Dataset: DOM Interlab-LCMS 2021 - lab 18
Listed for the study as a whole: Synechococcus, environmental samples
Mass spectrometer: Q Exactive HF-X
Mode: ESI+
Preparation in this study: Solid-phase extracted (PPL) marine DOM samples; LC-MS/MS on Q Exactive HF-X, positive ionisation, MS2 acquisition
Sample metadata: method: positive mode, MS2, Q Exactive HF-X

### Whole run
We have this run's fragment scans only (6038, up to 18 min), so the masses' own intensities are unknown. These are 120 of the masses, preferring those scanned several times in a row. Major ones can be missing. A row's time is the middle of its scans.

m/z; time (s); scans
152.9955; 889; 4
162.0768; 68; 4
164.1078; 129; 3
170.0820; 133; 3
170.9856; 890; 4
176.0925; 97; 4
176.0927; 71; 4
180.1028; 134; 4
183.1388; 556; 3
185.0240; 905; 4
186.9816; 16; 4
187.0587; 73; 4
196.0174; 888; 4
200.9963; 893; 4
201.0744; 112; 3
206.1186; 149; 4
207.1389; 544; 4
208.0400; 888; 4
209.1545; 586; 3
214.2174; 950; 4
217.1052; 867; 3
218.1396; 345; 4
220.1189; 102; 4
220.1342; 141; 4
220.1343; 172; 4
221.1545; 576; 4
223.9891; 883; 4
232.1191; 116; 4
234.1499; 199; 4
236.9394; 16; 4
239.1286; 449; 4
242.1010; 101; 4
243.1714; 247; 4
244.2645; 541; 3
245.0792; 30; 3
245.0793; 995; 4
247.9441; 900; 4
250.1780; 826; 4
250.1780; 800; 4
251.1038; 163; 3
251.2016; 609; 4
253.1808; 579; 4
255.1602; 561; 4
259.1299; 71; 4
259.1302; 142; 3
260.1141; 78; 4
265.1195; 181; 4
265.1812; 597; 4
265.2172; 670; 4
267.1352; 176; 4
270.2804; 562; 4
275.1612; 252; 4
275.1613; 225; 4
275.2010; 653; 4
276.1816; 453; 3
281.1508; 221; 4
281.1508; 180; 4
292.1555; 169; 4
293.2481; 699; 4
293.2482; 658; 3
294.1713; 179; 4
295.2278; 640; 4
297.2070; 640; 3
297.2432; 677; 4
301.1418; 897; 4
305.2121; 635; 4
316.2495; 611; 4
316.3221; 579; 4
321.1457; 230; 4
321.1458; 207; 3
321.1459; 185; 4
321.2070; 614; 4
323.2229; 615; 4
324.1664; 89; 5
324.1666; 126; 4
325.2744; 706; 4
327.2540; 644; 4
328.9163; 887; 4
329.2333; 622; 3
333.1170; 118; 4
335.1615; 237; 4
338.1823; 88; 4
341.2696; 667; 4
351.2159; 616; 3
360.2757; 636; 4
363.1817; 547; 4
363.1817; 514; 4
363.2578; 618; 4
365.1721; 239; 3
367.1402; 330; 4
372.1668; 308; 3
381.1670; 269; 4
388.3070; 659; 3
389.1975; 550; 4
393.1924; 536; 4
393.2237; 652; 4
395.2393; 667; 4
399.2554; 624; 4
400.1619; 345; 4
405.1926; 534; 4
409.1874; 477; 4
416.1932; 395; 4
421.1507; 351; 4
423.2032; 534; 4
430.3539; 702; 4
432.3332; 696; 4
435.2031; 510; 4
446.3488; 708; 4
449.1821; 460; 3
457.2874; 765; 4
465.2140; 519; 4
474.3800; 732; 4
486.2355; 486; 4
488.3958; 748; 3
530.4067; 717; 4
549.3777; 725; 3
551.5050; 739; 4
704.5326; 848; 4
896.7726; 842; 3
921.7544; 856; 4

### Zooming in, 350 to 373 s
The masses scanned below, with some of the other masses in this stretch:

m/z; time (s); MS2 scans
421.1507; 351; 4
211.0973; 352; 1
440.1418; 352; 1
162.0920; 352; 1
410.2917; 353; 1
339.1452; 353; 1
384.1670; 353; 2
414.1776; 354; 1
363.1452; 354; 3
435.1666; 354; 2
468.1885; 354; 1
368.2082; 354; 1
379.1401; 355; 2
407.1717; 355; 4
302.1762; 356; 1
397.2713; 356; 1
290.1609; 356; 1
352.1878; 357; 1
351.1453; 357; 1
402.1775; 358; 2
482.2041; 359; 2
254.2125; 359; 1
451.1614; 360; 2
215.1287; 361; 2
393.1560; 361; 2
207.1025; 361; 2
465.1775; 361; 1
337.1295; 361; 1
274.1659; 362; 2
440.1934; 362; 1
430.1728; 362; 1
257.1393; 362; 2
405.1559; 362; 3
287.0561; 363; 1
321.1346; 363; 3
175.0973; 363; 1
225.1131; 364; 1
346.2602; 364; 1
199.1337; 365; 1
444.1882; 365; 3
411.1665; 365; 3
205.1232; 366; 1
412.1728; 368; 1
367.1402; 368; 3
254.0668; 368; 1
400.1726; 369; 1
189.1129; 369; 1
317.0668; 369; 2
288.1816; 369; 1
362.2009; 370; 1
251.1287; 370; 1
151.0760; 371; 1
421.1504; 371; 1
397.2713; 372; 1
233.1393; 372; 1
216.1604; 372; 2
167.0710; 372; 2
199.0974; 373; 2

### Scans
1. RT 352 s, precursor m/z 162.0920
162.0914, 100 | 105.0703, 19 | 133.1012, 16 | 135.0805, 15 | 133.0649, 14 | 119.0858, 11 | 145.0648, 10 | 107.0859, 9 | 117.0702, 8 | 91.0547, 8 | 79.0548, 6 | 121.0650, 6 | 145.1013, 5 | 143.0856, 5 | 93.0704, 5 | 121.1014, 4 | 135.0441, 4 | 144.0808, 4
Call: Ion formula C10H12NO+; adduct and structure open.
Peaks: 79.0548 C6H7+ (loss of C4H5NO); 91.0547 C7H7+ (loss of C3H5NO); 93.0704 C7H9+ (loss of C3H3NO); 105.0703 C8H9+ (loss of C2H3NO); 107.0859 C8H11+ (loss of C2HNO); 117.0702 C9H9+ (loss of CH3NO); 119.0858 C9H11+ (loss of HNCO); 121.0650 C8H9O+ (loss of C2H3N); 133.0649 C9H9O+ (loss of CH3N); 135.0805 C9H11O+ (loss of HCN); 144.0808 C10H10N+ (loss of H2O); 145.0648 C10H9O+ (loss of NH3); 162.0914 C10H12NO+ precursor

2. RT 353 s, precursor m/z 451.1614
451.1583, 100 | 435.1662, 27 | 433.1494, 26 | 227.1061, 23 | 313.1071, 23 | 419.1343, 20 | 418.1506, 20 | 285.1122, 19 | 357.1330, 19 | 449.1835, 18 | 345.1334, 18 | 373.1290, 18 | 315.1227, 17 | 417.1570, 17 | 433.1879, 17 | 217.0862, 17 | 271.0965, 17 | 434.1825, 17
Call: Likely formula C22H26O10 ([M+H]+, ion C22H27O10+).
Peaks: 217.0862 C13H13O3+; 227.1061 C15H15O2+; 271.0965 C16H15O4+; 285.1122 C17H17O4+; 313.1071 C18H17O5+; 315.1227 C18H19O5+; 345.1334 C19H21O6+; 357.1330 C20H21O6+ (loss of C2H6O4); 373.1290 C20H21O7+ (loss of C2H6O3); 419.1343 C21H23O9+ (loss of CH4O); 433.1494 C22H25O9+ (loss of H2O); 451.1583 C22H27O10+ precursor
Candidates for C22H26O10 [M+H]+, with the chance of each: 7% CC(=O)OC1C(C(C)(C)C)C23C(OC(=O)C2O)OC24C(=O)OC1C23CC1OC(=O)C(C)C14; 4% CC(=O)OC1C2OC(=O)C(C)C2C23OC4OC(=O)C(O)C45C(C(C)(C)C)CC(OC2=O)C135; 3% CC(=O)OC1C(=O)OC2OC34C(=O)OC5CC(C(C)(C)C)C21C53CC1OC(=O)C(C)C14O; 86% other

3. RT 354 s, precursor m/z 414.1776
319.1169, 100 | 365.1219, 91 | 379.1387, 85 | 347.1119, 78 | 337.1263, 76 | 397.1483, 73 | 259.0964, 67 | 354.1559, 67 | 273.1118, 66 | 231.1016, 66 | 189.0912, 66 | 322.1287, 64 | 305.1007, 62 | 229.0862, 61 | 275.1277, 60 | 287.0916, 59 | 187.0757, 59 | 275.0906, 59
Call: Ion formula probably C19H28NO9+.
Peaks: 187.0757 C12H11O2+; 189.0912 C12H13O2+; 231.1016 C14H15O3+; 273.1118 C16H17O4+; 275.1277 C16H19O4+; 287.0916 C16H15O5+; 319.1169 C17H19O6+; 322.1287 C16H20NO6+ (loss of C3H8O3); 347.1119 C18H19O7+; 354.1559 C17H24NO7+ (loss of C2H4O2); 365.1219 C18H21O8+; 379.1387 C19H23O8+ (loss of H2O + NH3); 397.1483 C19H25O9+ (loss of NH3)

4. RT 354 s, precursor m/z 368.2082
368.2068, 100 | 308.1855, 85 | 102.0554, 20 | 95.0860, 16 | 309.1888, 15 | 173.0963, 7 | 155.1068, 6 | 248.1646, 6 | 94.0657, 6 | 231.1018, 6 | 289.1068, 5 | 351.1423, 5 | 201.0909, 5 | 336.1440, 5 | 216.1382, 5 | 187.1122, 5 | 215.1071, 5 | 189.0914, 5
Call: Likely formula C19H29NO6 ([M+H]+, ion C19H30NO6+).
Peaks: 94.0657 C6H8N+; 95.0860 C7H11+; 102.0554 C4H8NO2+; 155.1068 C9H15O2+; 173.0963 C12H13O+; 187.1122 C13H15O+; 189.0914 C12H13O2+; 201.0909 C13H13O2+; 216.1382 C14H18NO+; 248.1646 C15H22NO2+; 308.1855 C17H26NO4+ (loss of C2H4O2); 368.2068 C19H30NO6+ precursor

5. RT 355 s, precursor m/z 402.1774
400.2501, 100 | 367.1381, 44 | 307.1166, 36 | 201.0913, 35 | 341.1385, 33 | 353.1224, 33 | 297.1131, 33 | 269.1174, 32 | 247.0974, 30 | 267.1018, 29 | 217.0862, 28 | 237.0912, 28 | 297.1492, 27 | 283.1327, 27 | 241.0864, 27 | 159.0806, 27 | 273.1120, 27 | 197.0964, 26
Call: Losses from the precursor: H2O + NH3 to 367.1381.

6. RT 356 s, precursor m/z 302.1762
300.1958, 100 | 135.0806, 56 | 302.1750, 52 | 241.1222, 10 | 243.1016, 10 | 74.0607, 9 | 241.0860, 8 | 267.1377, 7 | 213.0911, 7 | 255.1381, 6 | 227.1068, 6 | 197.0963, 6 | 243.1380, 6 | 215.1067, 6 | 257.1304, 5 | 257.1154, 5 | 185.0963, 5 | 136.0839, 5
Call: Likely formula C18H20O3 ([M+NH4]+, ion C18H24NO3+).

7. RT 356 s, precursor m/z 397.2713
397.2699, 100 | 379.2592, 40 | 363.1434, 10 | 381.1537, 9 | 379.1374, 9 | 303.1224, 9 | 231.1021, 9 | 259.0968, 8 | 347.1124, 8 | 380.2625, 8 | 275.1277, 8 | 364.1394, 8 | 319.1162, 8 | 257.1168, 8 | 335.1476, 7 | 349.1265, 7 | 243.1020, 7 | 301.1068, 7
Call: Losses from the precursor: H2O to 379.2592. Candidate ion formulas, none certain: C21H37N2O5+ 0.27.

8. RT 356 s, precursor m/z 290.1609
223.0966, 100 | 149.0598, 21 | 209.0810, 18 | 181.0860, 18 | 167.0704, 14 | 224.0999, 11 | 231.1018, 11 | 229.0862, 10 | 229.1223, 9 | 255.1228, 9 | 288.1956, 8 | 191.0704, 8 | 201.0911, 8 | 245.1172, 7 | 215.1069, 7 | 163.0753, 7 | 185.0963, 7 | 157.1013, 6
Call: Likely formula C13H20O6 ([M+NH4]+, ion C13H24NO6+).
Peaks: 149.0598 C9H9O2+; 157.1013 C12H13+; 163.0753 C10H11O2+; 181.0860 C10H13O3+; 191.0704 C11H11O3+; 201.0911 C13H13O2+; 209.0810 C11H13O4+; 223.0966 C12H15O4+; 255.1228 C13H19O5+ (loss of H2O + NH3)

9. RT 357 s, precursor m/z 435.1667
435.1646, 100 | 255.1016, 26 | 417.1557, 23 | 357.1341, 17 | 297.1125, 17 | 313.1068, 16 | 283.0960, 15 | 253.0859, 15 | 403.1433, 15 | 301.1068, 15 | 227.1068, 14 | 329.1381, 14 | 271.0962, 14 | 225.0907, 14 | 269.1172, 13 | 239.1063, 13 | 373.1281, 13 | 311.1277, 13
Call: Likely formula C22H26O9 ([M+H]+, ion C22H27O9+).
Peaks: 225.0907 C15H13O2+; 227.1068 C15H15O2+; 239.1063 C16H15O2+; 253.0859 C16H13O3+; 255.1016 C16H15O3+; 269.1172 C17H17O3+; 271.0962 C16H15O4+; 283.0960 C17H15O4+; 297.1125 C18H17O4+; 301.1068 C17H17O5+; 311.1277 C19H19O4+; 313.1068 C18H17O5+; 329.1381 C19H21O5+; 357.1341 C20H21O6+ (loss of C2H6O3); 373.1281 C20H21O7+ (loss of C2H6O2); 417.1557 C22H25O8+ (loss of H2O); 435.1646 C22H27O9+ precursor

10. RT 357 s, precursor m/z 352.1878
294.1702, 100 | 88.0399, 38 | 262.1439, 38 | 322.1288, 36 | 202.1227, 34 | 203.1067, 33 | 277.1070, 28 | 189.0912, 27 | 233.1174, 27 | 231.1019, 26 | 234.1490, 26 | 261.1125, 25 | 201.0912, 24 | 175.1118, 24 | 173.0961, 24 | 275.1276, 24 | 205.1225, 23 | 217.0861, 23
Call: Fragments with one fitting formula: 88.0399 C3H6NO2+. Candidate ion formulas, none certain: C17H26N3O5+ 0.38.

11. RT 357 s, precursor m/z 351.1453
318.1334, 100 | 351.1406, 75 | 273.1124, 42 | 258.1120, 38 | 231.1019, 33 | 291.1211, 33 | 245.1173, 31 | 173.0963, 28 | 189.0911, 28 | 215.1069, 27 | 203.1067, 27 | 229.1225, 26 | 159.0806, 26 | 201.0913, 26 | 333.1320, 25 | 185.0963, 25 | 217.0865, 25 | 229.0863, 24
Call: Losses from the precursor: C6H10O5 to 189.0911.

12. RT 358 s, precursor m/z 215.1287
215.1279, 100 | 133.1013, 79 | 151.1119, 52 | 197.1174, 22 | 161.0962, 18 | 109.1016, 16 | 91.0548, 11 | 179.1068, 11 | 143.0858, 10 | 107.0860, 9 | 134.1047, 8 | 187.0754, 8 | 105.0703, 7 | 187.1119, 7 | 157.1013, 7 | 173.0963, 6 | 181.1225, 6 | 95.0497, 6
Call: Ion formula C11H19O4+; adduct and structure open.
Peaks: 91.0548 C7H7+; 95.0497 C6H7O+; 105.0703 C8H9+; 107.0860 C8H11+; 109.1016 C8H13+; 133.1013 C10H13+; 143.0858 C11H11+; 151.1119 C10H15O+ (loss of CH2O2 + H2O); 161.0962 C11H13O+ (loss of 3 H2O); 179.1068 C11H15O2+ (loss of 2 H2O); 197.1174 C11H17O3+ (loss of H2O); 215.1279 C11H19O4+ precursor

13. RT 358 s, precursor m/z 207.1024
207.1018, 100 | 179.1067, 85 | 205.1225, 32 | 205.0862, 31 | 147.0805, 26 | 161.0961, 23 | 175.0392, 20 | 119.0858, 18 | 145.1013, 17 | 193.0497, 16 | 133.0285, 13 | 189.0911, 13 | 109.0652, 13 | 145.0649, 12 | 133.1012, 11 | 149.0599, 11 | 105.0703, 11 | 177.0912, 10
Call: Ion formula C12H15O3+; adduct and structure open.
Peaks: 105.0703 C8H9+; 109.0652 C7H9O+ (loss of C5H6O2); 119.0858 C9H11+ (loss of C3H4O3); 133.0285 C8H5O2+ (loss of C4H10O); 133.1012 C10H13+ (loss of C2H2O3); 145.0649 C10H9O+ (loss of C2H6O2); 145.1013 C11H13+ (loss of CH2O3); 147.0805 C10H11O+ (loss of C2H4O2); 149.0599 C9H9O2+ (loss of C3H6O); 161.0961 C11H13O+ (loss of CH2O2); 177.0912 C11H13O2+ (loss of CH2O); 179.1067 C11H15O2+ (loss of CO); 189.0911 C12H13O2+ (loss of H2O); 207.1018 C12H15O3+ precursor

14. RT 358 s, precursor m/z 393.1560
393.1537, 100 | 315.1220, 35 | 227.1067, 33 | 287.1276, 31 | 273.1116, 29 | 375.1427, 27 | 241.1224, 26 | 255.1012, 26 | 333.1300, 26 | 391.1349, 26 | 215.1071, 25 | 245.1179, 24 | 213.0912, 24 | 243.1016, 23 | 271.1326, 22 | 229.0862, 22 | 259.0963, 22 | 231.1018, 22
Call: Likely formula C20H24O8 ([M+H]+, ion C20H25O8+).
Peaks: 213.0912 C14H13O2+; 215.1071 C14H15O2+; 227.1067 C15H15O2+; 229.0862 C14H13O3+; 231.1018 C14H15O3+; 241.1224 C16H17O2+; 243.1016 C15H15O3+; 245.1179 C15H17O3+; 255.1012 C16H15O3+; 259.0963 C15H15O4+; 271.1326 C17H19O3+; 273.1116 C16H17O4+; 287.1276 C17H19O4+; 315.1220 C18H19O5+ (loss of C2H6O3); 375.1427 C20H23O7+ (loss of H2O); 393.1537 C20H25O8+ precursor

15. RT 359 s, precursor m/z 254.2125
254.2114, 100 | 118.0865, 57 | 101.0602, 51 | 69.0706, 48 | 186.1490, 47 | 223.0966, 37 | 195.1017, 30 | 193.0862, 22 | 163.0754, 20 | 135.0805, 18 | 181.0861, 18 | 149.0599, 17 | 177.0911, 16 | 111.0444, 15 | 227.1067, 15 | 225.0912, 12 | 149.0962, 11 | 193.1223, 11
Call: Ion formula C15H28NO2+; adduct and structure open.

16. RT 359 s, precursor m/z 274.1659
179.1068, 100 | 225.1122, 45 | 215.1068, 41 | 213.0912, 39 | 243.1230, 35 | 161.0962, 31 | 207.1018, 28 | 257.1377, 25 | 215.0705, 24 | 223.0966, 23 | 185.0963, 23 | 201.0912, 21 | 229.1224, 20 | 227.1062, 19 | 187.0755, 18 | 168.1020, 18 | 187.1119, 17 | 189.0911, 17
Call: Likely formula C13H20O5 ([M+NH4]+, ion C13H24NO5+).
Peaks: 161.0962 C11H13O+; 168.1020 C9H14NO2+; 179.1068 C11H15O2+; 185.0963 C13H13O+; 189.0911 C12H13O2+; 207.1018 C12H15O3+; 225.1122 C12H17O4+; 243.1230 C12H19O5+ (loss of CH5N); 257.1377 C13H21O5+ (loss of NH3)

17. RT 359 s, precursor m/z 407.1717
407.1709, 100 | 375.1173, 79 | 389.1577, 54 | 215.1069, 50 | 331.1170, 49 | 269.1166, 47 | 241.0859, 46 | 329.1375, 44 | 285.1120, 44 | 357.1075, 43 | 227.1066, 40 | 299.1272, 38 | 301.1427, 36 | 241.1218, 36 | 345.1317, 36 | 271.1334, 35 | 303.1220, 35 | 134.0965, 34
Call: Ion formula probably C21H27O8+.
Peaks: 215.1069 C14H15O2+; 227.1066 C15H15O2+; 241.0859 C15H13O3+; 241.1218 C16H17O2+; 269.1166 C17H17O3+; 271.1334 C17H19O3+; 285.1120 C17H17O4+; 299.1272 C18H19O4+; 301.1427 C18H21O4+; 303.1220 C17H19O5+; 329.1375 C19H21O5+ (loss of C2H6O3); 331.1170 C18H19O6+ (loss of C3H8O2); 407.1709 C21H27O8+ precursor
Candidates for C21H26O8 [M+H]+, with the chance of each: 15% Ailantinol A, COC(=O)C(C)C1CC(=O)OC2CC3C(C)=CC(=O)C(O)C3(C)C3C(=O)OCC213; 85% other

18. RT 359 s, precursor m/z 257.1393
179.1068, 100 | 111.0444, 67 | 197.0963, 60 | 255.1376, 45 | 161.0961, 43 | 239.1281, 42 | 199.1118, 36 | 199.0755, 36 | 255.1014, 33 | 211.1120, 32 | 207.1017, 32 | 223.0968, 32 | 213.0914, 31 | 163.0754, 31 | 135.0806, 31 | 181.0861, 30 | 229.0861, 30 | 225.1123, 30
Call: Comes out with scan 16, and the two masses fit one molecule, C13H20O5, as [M+NH4]+ there and [M+H]+ here. The ion is then C13H21O5+.
Peaks: 111.0444 C6H7O2+; 135.0806 C9H11O+; 161.0961 C11H13O+; 163.0754 C10H11O2+; 179.1068 C11H15O2+ (loss of C2H6O3); 181.0861 C10H13O3+ (loss of C3H8O2); 207.1017 C12H15O3+; 223.0968 C12H15O4+; 225.1123 C12H17O4+ (loss of CH4O); 239.1281 C13H19O4+ (loss of H2O)

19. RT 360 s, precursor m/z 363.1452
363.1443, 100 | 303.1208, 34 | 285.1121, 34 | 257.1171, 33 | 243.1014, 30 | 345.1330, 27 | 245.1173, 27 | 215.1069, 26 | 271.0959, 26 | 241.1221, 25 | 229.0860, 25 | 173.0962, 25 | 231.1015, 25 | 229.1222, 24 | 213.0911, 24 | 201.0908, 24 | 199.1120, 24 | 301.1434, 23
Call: Likely formula C19H22O7 ([M+H]+, ion C19H23O7+).
Peaks: 173.0962 C12H13O+; 199.1120 C14H15O+; 201.0908 C13H13O2+; 213.0911 C14H13O2+; 215.1069 C14H15O2+; 229.0860 C14H13O3+; 229.1222 C15H17O2+; 231.1015 C14H15O3+; 241.1221 C16H17O2+; 243.1014 C15H15O3+; 245.1173 C15H17O3+; 257.1171 C16H17O3+; 271.0959 C16H15O4+ (loss of C3H8O3); 285.1121 C17H17O4+ (loss of C2H6O3); 301.1434 C18H21O4+ (loss of CH2O3); 345.1330 C19H21O6+ (loss of H2O); 363.1443 C19H23O7+ precursor
Candidates for C19H22O7 [M+H]+, with the chance of each: 14% Nagilactone C, CC(C)c1oc(=O)cc2c1C(O)C1OC(=O)C3(C)C(O)C4OC4C2(C)C13; 86% other

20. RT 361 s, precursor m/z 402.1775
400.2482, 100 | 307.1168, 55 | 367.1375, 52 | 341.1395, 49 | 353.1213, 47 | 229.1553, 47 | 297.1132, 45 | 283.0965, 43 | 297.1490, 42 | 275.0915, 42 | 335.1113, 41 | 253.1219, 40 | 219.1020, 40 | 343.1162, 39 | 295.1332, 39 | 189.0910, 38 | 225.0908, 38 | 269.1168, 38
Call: Ion formula probably C18H28NO9+. This ion alone may not settle the call.
Peaks: 189.0910 C12H13O2+; 219.1020 C13H15O3+; 225.0908 C15H13O2+; 253.1219 C17H17O2+; 269.1168 C17H17O3+; 275.0915 C15H15O5+; 283.0965 C17H15O4+; 307.1168 C16H19O6+; 335.1113 C17H19O7+; 367.1375 C18H23O8+ (loss of H2O + NH3)

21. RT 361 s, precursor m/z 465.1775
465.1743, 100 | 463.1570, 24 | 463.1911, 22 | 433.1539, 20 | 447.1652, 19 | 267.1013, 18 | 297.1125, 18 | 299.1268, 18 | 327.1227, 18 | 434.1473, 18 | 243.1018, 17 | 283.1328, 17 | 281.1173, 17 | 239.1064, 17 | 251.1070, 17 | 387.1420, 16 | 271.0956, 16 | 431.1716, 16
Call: Ion formula probably C23H29O10+.
Peaks: 239.1064 C16H15O2+; 243.1018 C15H15O3+; 251.1070 C17H15O2+; 267.1013 C17H15O3+; 271.0956 C16H15O4+; 281.1173 C18H17O3+; 283.1328 C18H19O3+; 297.1125 C18H17O4+; 299.1268 C18H19O4+; 327.1227 C19H19O5+; 447.1652 C23H27O9+ (loss of H2O); 465.1743 C23H29O10+ precursor

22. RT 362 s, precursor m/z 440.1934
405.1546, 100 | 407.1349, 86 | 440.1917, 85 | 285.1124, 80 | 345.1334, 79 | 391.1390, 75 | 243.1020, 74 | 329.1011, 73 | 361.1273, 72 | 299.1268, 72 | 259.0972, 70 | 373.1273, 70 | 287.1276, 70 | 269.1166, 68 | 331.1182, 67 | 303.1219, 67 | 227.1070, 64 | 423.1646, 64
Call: Ion formula probably C21H30NO9+.
Peaks: 227.1070 C15H15O2+; 243.1020 C15H15O3+; 259.0972 C15H15O4+; 287.1276 C17H19O4+; 299.1268 C18H19O4+; 303.1219 C17H19O5+; 329.1011 C18H17O6+; 331.1182 C18H19O6+; 345.1334 C19H21O6+; 361.1273 C19H21O7+; 373.1273 C20H21O7+; 391.1390 C20H23O8+; 405.1546 C21H25O8+ (loss of H2O + NH3); 423.1646 C21H27O9+ (loss of NH3); 440.1917 C21H30NO9+ precursor

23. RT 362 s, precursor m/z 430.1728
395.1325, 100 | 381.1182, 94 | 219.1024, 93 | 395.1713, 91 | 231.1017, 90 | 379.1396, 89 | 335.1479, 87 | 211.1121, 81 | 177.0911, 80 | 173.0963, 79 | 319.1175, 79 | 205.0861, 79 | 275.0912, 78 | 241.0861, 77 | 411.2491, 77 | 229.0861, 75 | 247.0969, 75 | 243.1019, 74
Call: Ion formula probably C19H28NO10+.
Peaks: 173.0963 C12H13O+; 177.0911 C11H13O2+; 205.0861 C12H13O3+; 211.1121 C15H15O+; 219.1024 C13H15O3+; 229.0861 C14H13O3+; 231.1017 C14H15O3+; 247.0969 C14H15O4+; 319.1175 C17H19O6+; 335.1479 C18H23O6+ (loss of CH5NO4); 381.1182 C18H21O9+; 395.1325 C19H23O9+ (loss of H2O + NH3)

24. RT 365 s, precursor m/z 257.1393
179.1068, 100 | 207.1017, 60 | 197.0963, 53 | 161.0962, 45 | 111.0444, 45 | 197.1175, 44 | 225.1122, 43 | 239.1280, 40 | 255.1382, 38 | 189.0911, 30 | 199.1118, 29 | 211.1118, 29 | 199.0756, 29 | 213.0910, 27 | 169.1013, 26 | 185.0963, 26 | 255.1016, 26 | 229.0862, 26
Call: Comes out with scan 16, and the two masses fit one molecule, C13H20O5, as [M+NH4]+ there and [M+H]+ here. The ion is then C13H21O5+.
Peaks: 111.0444 C6H7O2+; 161.0962 C11H13O+; 179.1068 C11H15O2+ (loss of C2H6O3); 185.0963 C13H13O+; 189.0911 C12H13O2+; 197.1175 C11H17O3+ (loss of C2H4O2); 207.1017 C12H15O3+; 225.1122 C12H17O4+ (loss of CH4O); 239.1280 C13H19O4+ (loss of H2O)
Candidates for C13H20O5 [M+H]+, with the chance of each: 9% methyl 7-(3-hydroxy-2,5-dioxocyclopentyl)heptanoate, COC(=O)CCCCCCC1C(=O)CC(O)C1=O; 6% COC(=O)C=C(C)CCC(O)C1(C)CCC(=O)O1; 3% methyl 7-(5-methyl-2,4-dioxooxolan-3-yl)heptanoate, COC(=O)CCCCCCC1C(=O)OC(C)C1=O; 82% other

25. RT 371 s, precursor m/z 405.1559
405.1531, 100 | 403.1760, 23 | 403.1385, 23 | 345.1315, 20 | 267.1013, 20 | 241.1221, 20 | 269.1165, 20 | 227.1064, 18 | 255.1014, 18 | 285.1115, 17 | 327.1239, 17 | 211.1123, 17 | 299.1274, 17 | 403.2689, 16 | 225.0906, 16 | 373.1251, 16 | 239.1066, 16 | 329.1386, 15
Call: Ion formula probably C21H25O8+.
Peaks: 211.1123 C15H15O+; 225.0906 C15H13O2+; 227.1064 C15H15O2+; 239.1066 C16H15O2+; 241.1221 C16H17O2+; 255.1014 C16H15O3+; 267.1013 C17H15O3+; 269.1165 C17H17O3+; 285.1115 C17H17O4+; 299.1274 C18H19O4+; 327.1239 C19H19O5+ (loss of C2H6O3); 329.1386 C19H21O5+ (loss of C2H4O3); 405.1531 C21H25O8+ precursor

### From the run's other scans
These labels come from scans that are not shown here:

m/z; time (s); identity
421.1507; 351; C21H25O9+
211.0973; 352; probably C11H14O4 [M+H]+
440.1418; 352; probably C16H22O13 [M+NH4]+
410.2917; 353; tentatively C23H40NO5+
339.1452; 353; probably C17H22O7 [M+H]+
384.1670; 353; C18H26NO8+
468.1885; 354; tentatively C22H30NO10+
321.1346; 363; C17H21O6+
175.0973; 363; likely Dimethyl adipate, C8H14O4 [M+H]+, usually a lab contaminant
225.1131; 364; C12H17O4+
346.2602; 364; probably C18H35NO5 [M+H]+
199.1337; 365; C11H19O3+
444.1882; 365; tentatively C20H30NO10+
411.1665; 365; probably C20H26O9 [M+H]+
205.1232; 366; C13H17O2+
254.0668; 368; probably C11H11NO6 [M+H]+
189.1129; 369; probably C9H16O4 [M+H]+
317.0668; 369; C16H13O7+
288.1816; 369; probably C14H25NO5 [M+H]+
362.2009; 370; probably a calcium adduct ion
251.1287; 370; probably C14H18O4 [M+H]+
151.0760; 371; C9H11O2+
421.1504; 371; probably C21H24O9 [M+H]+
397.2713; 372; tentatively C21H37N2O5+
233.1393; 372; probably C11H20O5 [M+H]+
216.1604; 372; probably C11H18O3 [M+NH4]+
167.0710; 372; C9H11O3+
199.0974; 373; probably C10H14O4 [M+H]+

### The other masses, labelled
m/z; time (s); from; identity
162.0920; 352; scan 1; C10H12NO+
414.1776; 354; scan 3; tentatively C19H28NO9+
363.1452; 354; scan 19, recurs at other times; probably C19H22O7 [M+H]+ (perhaps background, or a peak's tail)
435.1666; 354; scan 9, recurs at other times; probably C22H26O9 [M+H]+ (perhaps background, or a peak's tail)
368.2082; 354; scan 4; probably C19H29NO6 [M+H]+
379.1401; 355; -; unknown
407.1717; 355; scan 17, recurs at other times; tentatively C21H27O8+ (perhaps background, or a peak's tail)
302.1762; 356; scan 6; probably C18H20O3 [M+NH4]+
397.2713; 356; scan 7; unknown
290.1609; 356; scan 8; probably C13H20O6 [M+NH4]+
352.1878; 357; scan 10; unknown
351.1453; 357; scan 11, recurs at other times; unknown (perhaps background, or a peak's tail)
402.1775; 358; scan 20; tentatively C18H28NO9+
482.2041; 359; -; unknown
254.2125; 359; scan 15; probably C15H28NO2+
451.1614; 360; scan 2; probably C22H26O10 [M+H]+
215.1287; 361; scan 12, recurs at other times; C11H19O4+ (perhaps background, or a peak's tail)
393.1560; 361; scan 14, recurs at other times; probably C20H24O8 [M+H]+ (perhaps background, or a peak's tail)
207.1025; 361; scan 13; C12H15O3+
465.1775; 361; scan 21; tentatively C23H29O10+
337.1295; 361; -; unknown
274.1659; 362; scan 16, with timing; probably [M+NH4]+ of the molecule that gives 257.1393 (C13H20O5)
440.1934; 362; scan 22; tentatively C21H30NO9+
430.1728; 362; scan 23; tentatively C19H28NO10+
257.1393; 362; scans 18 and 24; probably C13H20O5 [M+H]+
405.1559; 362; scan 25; tentatively C21H25O8+
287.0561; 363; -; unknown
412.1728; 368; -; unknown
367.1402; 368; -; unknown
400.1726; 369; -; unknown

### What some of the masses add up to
- At 362 s, 2 masses probably come from one molecule, C13H20O5: 257.1393 [M+H]+ and 274.1659 [M+NH4]+.